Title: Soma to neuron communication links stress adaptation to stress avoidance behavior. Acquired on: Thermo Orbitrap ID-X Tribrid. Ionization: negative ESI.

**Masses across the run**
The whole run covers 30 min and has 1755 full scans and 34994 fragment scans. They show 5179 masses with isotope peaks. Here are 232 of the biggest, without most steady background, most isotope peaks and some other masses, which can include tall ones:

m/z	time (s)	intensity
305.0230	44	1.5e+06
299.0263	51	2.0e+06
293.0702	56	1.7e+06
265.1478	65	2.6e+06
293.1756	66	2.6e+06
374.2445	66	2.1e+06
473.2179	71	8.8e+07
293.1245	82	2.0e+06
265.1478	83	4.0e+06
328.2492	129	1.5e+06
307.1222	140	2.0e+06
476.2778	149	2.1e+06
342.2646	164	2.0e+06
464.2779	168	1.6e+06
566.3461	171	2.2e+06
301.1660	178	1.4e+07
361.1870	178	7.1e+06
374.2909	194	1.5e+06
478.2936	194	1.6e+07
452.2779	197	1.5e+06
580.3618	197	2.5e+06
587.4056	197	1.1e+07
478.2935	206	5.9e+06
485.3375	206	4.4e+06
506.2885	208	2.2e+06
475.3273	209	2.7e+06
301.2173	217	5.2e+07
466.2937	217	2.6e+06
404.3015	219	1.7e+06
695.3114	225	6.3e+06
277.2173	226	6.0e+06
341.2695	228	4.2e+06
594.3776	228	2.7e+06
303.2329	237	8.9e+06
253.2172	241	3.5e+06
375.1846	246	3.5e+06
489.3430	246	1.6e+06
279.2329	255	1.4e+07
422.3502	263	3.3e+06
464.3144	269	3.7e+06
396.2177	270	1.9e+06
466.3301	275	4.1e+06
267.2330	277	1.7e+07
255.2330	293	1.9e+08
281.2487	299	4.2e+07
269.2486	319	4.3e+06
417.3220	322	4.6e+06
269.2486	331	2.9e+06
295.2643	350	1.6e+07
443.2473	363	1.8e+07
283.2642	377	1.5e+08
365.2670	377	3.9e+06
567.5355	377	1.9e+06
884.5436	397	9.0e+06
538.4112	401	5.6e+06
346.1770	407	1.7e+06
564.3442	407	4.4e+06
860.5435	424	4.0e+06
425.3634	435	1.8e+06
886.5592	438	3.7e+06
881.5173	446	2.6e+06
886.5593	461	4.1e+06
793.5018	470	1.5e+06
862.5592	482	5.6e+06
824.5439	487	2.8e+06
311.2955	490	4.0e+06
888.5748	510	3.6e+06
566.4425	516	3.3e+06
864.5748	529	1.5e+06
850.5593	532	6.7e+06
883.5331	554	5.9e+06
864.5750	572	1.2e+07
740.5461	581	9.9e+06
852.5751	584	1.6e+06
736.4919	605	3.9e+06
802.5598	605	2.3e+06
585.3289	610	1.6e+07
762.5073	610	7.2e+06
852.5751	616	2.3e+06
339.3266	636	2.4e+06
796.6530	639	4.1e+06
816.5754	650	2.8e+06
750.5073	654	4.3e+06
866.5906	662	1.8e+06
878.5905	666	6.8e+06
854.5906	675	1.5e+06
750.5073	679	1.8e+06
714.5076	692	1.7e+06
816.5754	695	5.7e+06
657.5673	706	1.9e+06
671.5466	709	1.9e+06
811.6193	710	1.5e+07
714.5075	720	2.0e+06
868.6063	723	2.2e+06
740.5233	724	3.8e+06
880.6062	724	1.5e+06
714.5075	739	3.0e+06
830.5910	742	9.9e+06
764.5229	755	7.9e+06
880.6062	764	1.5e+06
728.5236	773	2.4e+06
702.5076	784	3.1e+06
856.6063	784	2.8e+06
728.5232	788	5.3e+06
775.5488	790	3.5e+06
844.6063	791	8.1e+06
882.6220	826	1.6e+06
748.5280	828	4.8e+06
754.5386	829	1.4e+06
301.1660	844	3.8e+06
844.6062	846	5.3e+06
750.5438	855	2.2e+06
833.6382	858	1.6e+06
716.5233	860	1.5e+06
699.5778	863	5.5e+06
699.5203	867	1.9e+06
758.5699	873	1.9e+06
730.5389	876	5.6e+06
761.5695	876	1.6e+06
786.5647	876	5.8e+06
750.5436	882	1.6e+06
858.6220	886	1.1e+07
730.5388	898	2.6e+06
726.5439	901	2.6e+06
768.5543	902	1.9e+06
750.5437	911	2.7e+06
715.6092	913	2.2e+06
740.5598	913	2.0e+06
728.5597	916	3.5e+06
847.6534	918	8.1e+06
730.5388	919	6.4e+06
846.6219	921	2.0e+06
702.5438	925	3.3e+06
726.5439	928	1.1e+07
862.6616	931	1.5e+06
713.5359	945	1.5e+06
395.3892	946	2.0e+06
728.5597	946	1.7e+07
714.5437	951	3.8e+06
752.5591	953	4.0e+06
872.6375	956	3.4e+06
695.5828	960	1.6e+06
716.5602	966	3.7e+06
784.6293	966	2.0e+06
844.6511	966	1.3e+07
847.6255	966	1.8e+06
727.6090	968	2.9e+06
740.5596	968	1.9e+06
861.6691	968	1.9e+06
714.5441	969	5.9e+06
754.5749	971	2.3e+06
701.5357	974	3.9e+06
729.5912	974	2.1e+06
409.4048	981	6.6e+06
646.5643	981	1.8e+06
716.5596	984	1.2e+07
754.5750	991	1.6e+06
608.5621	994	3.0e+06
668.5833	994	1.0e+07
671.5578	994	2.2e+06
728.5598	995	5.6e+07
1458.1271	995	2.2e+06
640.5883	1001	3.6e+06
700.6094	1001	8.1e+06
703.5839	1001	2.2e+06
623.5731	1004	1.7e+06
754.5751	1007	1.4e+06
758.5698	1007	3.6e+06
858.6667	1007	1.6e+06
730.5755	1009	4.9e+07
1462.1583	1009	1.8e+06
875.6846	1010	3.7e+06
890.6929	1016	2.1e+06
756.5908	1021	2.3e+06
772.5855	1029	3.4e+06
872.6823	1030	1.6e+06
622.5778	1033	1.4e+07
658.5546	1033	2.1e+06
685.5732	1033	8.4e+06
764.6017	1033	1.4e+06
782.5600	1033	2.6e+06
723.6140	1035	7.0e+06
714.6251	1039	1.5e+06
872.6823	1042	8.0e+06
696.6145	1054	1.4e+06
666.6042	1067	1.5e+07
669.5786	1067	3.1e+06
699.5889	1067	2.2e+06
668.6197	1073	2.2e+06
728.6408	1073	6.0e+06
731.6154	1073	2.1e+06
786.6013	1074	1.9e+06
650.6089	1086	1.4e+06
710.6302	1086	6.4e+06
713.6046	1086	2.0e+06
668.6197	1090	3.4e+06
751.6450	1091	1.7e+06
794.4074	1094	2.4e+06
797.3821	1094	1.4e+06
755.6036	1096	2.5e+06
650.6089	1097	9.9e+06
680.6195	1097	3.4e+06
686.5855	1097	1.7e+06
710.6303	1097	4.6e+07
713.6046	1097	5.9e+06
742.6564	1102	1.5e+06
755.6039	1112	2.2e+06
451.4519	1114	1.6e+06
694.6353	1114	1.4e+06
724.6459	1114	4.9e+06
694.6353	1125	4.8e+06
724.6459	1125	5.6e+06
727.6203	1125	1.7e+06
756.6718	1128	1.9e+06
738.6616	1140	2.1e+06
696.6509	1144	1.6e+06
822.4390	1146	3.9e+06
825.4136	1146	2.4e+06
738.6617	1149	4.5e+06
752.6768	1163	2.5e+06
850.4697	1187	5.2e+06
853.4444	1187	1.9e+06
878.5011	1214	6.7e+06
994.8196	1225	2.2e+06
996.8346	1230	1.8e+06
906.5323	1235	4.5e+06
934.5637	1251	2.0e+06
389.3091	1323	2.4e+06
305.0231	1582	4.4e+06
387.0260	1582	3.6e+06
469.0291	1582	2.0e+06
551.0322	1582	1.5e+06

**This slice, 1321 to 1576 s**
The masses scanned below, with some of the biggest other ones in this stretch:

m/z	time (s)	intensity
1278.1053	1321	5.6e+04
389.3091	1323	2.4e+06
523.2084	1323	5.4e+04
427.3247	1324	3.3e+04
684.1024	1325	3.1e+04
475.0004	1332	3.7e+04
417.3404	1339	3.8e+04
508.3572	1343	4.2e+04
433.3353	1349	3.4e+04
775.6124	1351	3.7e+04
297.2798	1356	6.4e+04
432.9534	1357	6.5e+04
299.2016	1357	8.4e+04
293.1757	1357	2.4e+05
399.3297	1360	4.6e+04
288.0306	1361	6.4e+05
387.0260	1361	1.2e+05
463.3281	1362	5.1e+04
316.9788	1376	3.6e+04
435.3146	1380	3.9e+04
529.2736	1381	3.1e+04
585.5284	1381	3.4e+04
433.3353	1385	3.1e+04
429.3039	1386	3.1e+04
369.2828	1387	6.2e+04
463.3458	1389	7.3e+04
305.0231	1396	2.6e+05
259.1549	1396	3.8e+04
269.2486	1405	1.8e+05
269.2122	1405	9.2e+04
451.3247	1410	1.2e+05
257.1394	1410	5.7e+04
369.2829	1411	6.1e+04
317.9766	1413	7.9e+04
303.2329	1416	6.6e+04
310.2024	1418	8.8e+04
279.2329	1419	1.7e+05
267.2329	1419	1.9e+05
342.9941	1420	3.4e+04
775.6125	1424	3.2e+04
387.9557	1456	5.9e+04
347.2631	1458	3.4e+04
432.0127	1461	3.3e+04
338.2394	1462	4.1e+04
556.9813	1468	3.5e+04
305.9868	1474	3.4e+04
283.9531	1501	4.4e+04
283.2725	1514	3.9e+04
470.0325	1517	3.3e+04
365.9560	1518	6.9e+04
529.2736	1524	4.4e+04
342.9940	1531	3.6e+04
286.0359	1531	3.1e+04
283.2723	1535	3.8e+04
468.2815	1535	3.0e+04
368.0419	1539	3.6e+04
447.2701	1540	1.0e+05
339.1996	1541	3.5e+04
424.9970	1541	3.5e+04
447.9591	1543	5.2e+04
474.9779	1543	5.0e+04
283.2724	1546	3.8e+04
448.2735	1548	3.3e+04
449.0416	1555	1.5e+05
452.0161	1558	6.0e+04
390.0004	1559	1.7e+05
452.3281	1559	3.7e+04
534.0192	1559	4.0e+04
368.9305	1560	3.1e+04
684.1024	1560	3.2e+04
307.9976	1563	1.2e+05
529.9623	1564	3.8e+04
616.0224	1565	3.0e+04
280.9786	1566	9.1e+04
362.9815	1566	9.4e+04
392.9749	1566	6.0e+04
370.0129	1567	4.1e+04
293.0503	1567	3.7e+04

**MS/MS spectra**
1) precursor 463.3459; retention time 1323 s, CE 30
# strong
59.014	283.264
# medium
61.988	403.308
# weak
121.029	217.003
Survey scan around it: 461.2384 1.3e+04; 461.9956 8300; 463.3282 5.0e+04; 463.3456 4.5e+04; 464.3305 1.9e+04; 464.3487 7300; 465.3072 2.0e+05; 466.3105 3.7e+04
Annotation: Formula candidates: C25H51O5S- 0.38. The spectrum may be mixed.

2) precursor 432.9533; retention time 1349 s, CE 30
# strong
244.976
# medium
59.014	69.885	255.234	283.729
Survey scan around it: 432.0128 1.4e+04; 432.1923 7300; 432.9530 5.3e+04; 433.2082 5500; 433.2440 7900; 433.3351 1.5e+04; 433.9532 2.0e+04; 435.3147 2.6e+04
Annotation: Likely inorganic or metal-containing ion.

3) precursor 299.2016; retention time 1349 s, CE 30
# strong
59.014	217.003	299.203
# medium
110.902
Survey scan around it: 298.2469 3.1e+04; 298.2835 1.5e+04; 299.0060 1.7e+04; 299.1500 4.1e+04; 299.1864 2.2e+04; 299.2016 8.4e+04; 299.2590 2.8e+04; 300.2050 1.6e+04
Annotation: Ion formula probably C20H27O2-. This scan alone may not settle the call. The spectrum may be mixed.

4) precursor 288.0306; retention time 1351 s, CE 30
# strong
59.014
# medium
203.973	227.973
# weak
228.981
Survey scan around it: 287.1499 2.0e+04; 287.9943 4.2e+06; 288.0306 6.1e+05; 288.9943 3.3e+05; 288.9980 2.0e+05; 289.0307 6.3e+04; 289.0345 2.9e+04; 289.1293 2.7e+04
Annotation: Formula candidates: C7H15NO7PS- 0.10. The spectrum may be mixed.

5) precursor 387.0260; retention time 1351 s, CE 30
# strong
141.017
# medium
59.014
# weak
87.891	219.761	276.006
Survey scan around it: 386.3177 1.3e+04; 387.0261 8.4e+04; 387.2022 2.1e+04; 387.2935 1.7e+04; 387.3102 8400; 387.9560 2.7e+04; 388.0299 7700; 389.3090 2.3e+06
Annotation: Reads as salt cluster ion (C10H15O10Na4-). This scan alone may not settle the call.

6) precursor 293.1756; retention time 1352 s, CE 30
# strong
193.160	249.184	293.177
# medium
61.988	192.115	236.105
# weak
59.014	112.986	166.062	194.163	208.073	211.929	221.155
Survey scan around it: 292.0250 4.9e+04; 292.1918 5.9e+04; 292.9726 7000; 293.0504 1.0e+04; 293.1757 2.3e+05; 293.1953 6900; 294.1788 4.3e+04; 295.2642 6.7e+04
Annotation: The ion is C17H25O4-. This scan alone may not settle the call.

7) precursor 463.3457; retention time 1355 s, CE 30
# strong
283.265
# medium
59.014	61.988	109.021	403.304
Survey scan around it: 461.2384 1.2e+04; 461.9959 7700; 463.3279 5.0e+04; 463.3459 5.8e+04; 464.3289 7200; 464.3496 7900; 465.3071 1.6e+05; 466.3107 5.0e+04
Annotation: Formula candidates: C25H51O5S- 0.18; C27H48N2O2P- 0.17.

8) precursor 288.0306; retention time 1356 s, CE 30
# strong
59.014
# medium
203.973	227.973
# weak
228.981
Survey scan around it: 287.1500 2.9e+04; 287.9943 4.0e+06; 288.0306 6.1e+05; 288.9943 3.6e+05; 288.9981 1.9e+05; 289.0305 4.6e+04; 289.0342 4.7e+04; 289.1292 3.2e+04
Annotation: Formula candidates: C7H15NO7PS- 0.12. The spectrum may be mixed.

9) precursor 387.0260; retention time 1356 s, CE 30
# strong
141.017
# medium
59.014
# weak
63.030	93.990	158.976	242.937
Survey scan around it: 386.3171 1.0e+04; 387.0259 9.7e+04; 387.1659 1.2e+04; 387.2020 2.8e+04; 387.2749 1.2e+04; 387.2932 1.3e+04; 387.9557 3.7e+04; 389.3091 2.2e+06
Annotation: Reads as salt cluster ion (C10H15O10Na4-).

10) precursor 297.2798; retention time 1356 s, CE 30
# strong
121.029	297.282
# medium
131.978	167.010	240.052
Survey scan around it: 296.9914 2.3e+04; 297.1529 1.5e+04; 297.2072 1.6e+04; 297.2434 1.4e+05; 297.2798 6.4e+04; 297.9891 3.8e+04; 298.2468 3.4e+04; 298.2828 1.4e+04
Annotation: Ion formula probably C19H37O2-. The spectrum may be mixed.

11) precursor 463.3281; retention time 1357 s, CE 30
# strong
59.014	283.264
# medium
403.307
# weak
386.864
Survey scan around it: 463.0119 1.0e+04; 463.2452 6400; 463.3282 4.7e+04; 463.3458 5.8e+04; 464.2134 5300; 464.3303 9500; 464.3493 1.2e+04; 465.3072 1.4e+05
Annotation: Ion formula probably C24H47O8-. This ion alone may not settle the call. The spectrum may be mixed.

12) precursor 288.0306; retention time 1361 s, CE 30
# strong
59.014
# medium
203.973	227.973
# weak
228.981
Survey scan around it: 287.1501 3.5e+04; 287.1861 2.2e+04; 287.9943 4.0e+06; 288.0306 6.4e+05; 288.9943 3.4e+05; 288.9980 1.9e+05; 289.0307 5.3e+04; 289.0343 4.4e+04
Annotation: Formula candidates: C7H15NO7PS- 0.12. The spectrum may be mixed.

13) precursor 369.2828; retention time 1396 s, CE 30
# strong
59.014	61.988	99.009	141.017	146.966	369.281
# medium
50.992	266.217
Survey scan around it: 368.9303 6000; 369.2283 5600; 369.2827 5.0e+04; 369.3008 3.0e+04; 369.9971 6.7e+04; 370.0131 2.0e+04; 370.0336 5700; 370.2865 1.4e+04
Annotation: Not annotated. The spectrum may be mixed.

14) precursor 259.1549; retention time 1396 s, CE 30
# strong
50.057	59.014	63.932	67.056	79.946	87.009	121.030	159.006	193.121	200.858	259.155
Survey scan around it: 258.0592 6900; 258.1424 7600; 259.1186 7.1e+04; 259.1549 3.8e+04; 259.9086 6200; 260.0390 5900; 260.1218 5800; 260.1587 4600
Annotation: Fragments: 121.030 C7H5O2-, 87.009 C3H3O3-, 67.056 C5H7-, 59.014 C2H3O2-. Ion formula probably C13H23O5-. The spectrum may be mixed.

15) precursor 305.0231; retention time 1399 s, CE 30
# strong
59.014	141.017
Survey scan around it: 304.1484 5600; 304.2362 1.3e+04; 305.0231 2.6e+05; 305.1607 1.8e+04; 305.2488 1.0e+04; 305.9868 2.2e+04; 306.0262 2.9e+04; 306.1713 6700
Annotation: Reads as salt cluster ion (C8H12O8Na3-).

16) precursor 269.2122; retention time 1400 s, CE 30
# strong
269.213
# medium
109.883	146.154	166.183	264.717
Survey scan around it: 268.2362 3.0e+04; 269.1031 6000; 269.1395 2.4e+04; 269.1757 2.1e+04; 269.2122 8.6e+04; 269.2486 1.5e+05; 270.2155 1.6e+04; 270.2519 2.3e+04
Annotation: Ion formula probably C16H29O3-. This scan alone may not settle the call. The spectrum may be mixed.

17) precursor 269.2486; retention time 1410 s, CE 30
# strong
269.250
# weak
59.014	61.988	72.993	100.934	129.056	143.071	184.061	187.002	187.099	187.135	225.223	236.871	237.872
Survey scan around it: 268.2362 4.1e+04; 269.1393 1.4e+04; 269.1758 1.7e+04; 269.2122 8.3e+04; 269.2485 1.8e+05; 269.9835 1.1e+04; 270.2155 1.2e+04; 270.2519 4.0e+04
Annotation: Assigned ions: 225.223 C15H29O-, 59.014 C2H3O2-. The ion is C17H33O2-.

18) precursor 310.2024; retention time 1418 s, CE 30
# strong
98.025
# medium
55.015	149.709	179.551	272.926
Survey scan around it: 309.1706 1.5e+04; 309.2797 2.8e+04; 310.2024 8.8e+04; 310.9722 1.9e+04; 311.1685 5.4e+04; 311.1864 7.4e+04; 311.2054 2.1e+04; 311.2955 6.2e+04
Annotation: Ion formula probably C17H28NO4-. Much of the strong signal is not assigned to this ion.

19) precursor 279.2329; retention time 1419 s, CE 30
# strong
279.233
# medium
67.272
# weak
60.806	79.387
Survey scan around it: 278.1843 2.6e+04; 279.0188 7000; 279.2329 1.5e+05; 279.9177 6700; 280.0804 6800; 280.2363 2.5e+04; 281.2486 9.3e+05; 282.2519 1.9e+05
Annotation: The ion is C18H31O2-. This scan alone may not settle the call.

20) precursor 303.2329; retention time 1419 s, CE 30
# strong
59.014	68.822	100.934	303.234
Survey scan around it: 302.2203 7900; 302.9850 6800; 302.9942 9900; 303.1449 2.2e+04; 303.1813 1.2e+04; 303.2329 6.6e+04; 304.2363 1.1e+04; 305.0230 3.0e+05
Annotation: The ion is C20H31O2-. This scan alone may not settle the call.

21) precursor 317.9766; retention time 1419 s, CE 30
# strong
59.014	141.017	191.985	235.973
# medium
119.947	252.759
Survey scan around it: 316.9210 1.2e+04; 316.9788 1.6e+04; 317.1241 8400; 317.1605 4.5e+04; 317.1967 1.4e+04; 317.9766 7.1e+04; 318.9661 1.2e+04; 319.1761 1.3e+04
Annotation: Reads as salt cluster ion (C6H11NO8PNaK-). This scan alone may not settle the call.

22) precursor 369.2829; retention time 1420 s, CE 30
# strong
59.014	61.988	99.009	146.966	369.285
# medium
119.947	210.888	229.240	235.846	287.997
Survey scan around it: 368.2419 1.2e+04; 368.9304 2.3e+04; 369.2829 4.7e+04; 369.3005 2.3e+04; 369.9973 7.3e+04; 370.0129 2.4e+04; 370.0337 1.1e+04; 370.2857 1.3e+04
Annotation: No confident match or formula. The spectrum may be mixed.

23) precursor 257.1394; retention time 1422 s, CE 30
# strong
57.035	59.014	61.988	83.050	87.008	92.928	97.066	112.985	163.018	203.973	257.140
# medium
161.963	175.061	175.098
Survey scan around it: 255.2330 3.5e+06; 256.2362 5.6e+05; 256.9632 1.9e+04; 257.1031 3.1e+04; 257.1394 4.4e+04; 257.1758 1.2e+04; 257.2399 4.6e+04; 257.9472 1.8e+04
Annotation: Ion formula probably C13H21O5-. The spectrum may be mixed.

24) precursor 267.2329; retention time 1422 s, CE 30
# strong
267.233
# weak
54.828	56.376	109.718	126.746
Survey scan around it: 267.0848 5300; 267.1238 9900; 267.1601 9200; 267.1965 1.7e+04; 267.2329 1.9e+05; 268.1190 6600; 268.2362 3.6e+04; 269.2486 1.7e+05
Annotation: Ion formula probably C17H31O2-. This scan alone may not settle the call.

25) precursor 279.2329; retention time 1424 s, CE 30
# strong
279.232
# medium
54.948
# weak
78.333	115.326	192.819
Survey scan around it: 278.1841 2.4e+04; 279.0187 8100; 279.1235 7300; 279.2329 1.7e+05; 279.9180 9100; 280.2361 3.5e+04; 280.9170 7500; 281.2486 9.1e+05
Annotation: The ion is C18H31O2-. This scan alone may not settle the call.

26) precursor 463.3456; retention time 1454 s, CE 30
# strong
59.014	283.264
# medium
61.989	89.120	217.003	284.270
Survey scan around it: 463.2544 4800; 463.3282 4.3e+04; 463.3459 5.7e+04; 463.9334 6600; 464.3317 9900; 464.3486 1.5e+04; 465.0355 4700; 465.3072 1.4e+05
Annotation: Formula candidates: C25H51O5S- 0.19.

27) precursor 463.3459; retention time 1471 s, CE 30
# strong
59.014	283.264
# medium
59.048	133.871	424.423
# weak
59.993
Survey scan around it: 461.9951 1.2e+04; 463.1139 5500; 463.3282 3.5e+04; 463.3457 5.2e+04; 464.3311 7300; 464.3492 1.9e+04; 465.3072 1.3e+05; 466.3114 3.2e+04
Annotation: Formula candidates: C25H51O5S- 0.13.

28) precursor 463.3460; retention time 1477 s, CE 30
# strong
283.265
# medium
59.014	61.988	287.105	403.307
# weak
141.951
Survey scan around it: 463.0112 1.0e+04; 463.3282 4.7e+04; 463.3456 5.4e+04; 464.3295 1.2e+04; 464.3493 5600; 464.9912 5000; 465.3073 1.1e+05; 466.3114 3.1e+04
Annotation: Formula candidates: C25H51O5S- 0.19. The spectrum may be mixed.

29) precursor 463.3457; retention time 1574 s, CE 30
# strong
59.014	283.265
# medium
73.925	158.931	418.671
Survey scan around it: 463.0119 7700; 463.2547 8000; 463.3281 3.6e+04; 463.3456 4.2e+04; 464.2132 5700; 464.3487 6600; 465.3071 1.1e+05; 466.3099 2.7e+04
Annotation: Formula candidates: C25H51O5S- 0.21. The spectrum may be mixed.

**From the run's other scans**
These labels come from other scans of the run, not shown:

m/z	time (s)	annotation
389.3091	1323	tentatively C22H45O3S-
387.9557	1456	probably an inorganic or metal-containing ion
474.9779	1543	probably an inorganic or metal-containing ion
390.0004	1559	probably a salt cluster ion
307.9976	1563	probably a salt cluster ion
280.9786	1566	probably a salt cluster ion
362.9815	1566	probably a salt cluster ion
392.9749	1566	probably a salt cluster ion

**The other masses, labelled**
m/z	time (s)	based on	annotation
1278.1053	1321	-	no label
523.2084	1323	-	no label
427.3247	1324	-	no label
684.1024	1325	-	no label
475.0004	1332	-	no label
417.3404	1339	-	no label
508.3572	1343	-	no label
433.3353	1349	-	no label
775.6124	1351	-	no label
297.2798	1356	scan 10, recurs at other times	tentatively C19H37O2- (the spectrum may be mixed) (perhaps background, or a peak's tail)
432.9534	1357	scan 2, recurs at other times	probably an inorganic or metal-containing ion (perhaps background, or a peak's tail)
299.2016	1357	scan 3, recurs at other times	tentatively C20H27O2- (the spectrum may be mixed) (perhaps background, or a peak's tail)
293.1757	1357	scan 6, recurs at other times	probably C17H25O4- (perhaps background, or a peak's tail)
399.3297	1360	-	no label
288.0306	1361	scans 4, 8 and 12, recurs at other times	no label (perhaps background, or a peak's tail)
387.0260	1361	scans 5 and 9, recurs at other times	probably a salt cluster ion (perhaps background, or a peak's tail)
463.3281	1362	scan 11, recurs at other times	tentatively C24H47O8- (the spectrum may be mixed) (perhaps background, or a peak's tail)
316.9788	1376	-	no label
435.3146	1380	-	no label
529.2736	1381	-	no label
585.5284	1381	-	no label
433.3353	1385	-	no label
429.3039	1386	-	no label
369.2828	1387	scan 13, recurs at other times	no label (perhaps background, or a peak's tail)
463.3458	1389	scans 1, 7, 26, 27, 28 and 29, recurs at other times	no label (perhaps background, or a peak's tail)
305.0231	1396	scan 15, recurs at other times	probably a salt cluster ion (perhaps background, or a peak's tail)
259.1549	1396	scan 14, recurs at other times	tentatively C13H23O5- (the spectrum may be mixed) (perhaps background, or a peak's tail)
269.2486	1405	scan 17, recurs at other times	probably C17H33O2- (perhaps background, or a peak's tail)
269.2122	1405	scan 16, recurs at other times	tentatively C16H29O3- (the spectrum may be mixed) (perhaps background, or a peak's tail)
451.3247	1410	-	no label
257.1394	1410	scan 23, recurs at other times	tentatively C13H21O5- (the spectrum may be mixed) (perhaps background, or a peak's tail)
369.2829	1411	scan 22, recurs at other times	no label (perhaps background, or a peak's tail)
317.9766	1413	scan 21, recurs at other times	probably a salt cluster ion (perhaps background, or a peak's tail)
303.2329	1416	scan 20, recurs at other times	probably C20H31O2- (perhaps background, or a peak's tail)
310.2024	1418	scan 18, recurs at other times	tentatively C17H28NO4- (the spectrum may be mixed) (perhaps background, or a peak's tail)
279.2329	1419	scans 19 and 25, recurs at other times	probably C18H31O2- (perhaps background, or a peak's tail)
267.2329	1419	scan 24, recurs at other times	tentatively C17H31O2- (perhaps background, or a peak's tail)
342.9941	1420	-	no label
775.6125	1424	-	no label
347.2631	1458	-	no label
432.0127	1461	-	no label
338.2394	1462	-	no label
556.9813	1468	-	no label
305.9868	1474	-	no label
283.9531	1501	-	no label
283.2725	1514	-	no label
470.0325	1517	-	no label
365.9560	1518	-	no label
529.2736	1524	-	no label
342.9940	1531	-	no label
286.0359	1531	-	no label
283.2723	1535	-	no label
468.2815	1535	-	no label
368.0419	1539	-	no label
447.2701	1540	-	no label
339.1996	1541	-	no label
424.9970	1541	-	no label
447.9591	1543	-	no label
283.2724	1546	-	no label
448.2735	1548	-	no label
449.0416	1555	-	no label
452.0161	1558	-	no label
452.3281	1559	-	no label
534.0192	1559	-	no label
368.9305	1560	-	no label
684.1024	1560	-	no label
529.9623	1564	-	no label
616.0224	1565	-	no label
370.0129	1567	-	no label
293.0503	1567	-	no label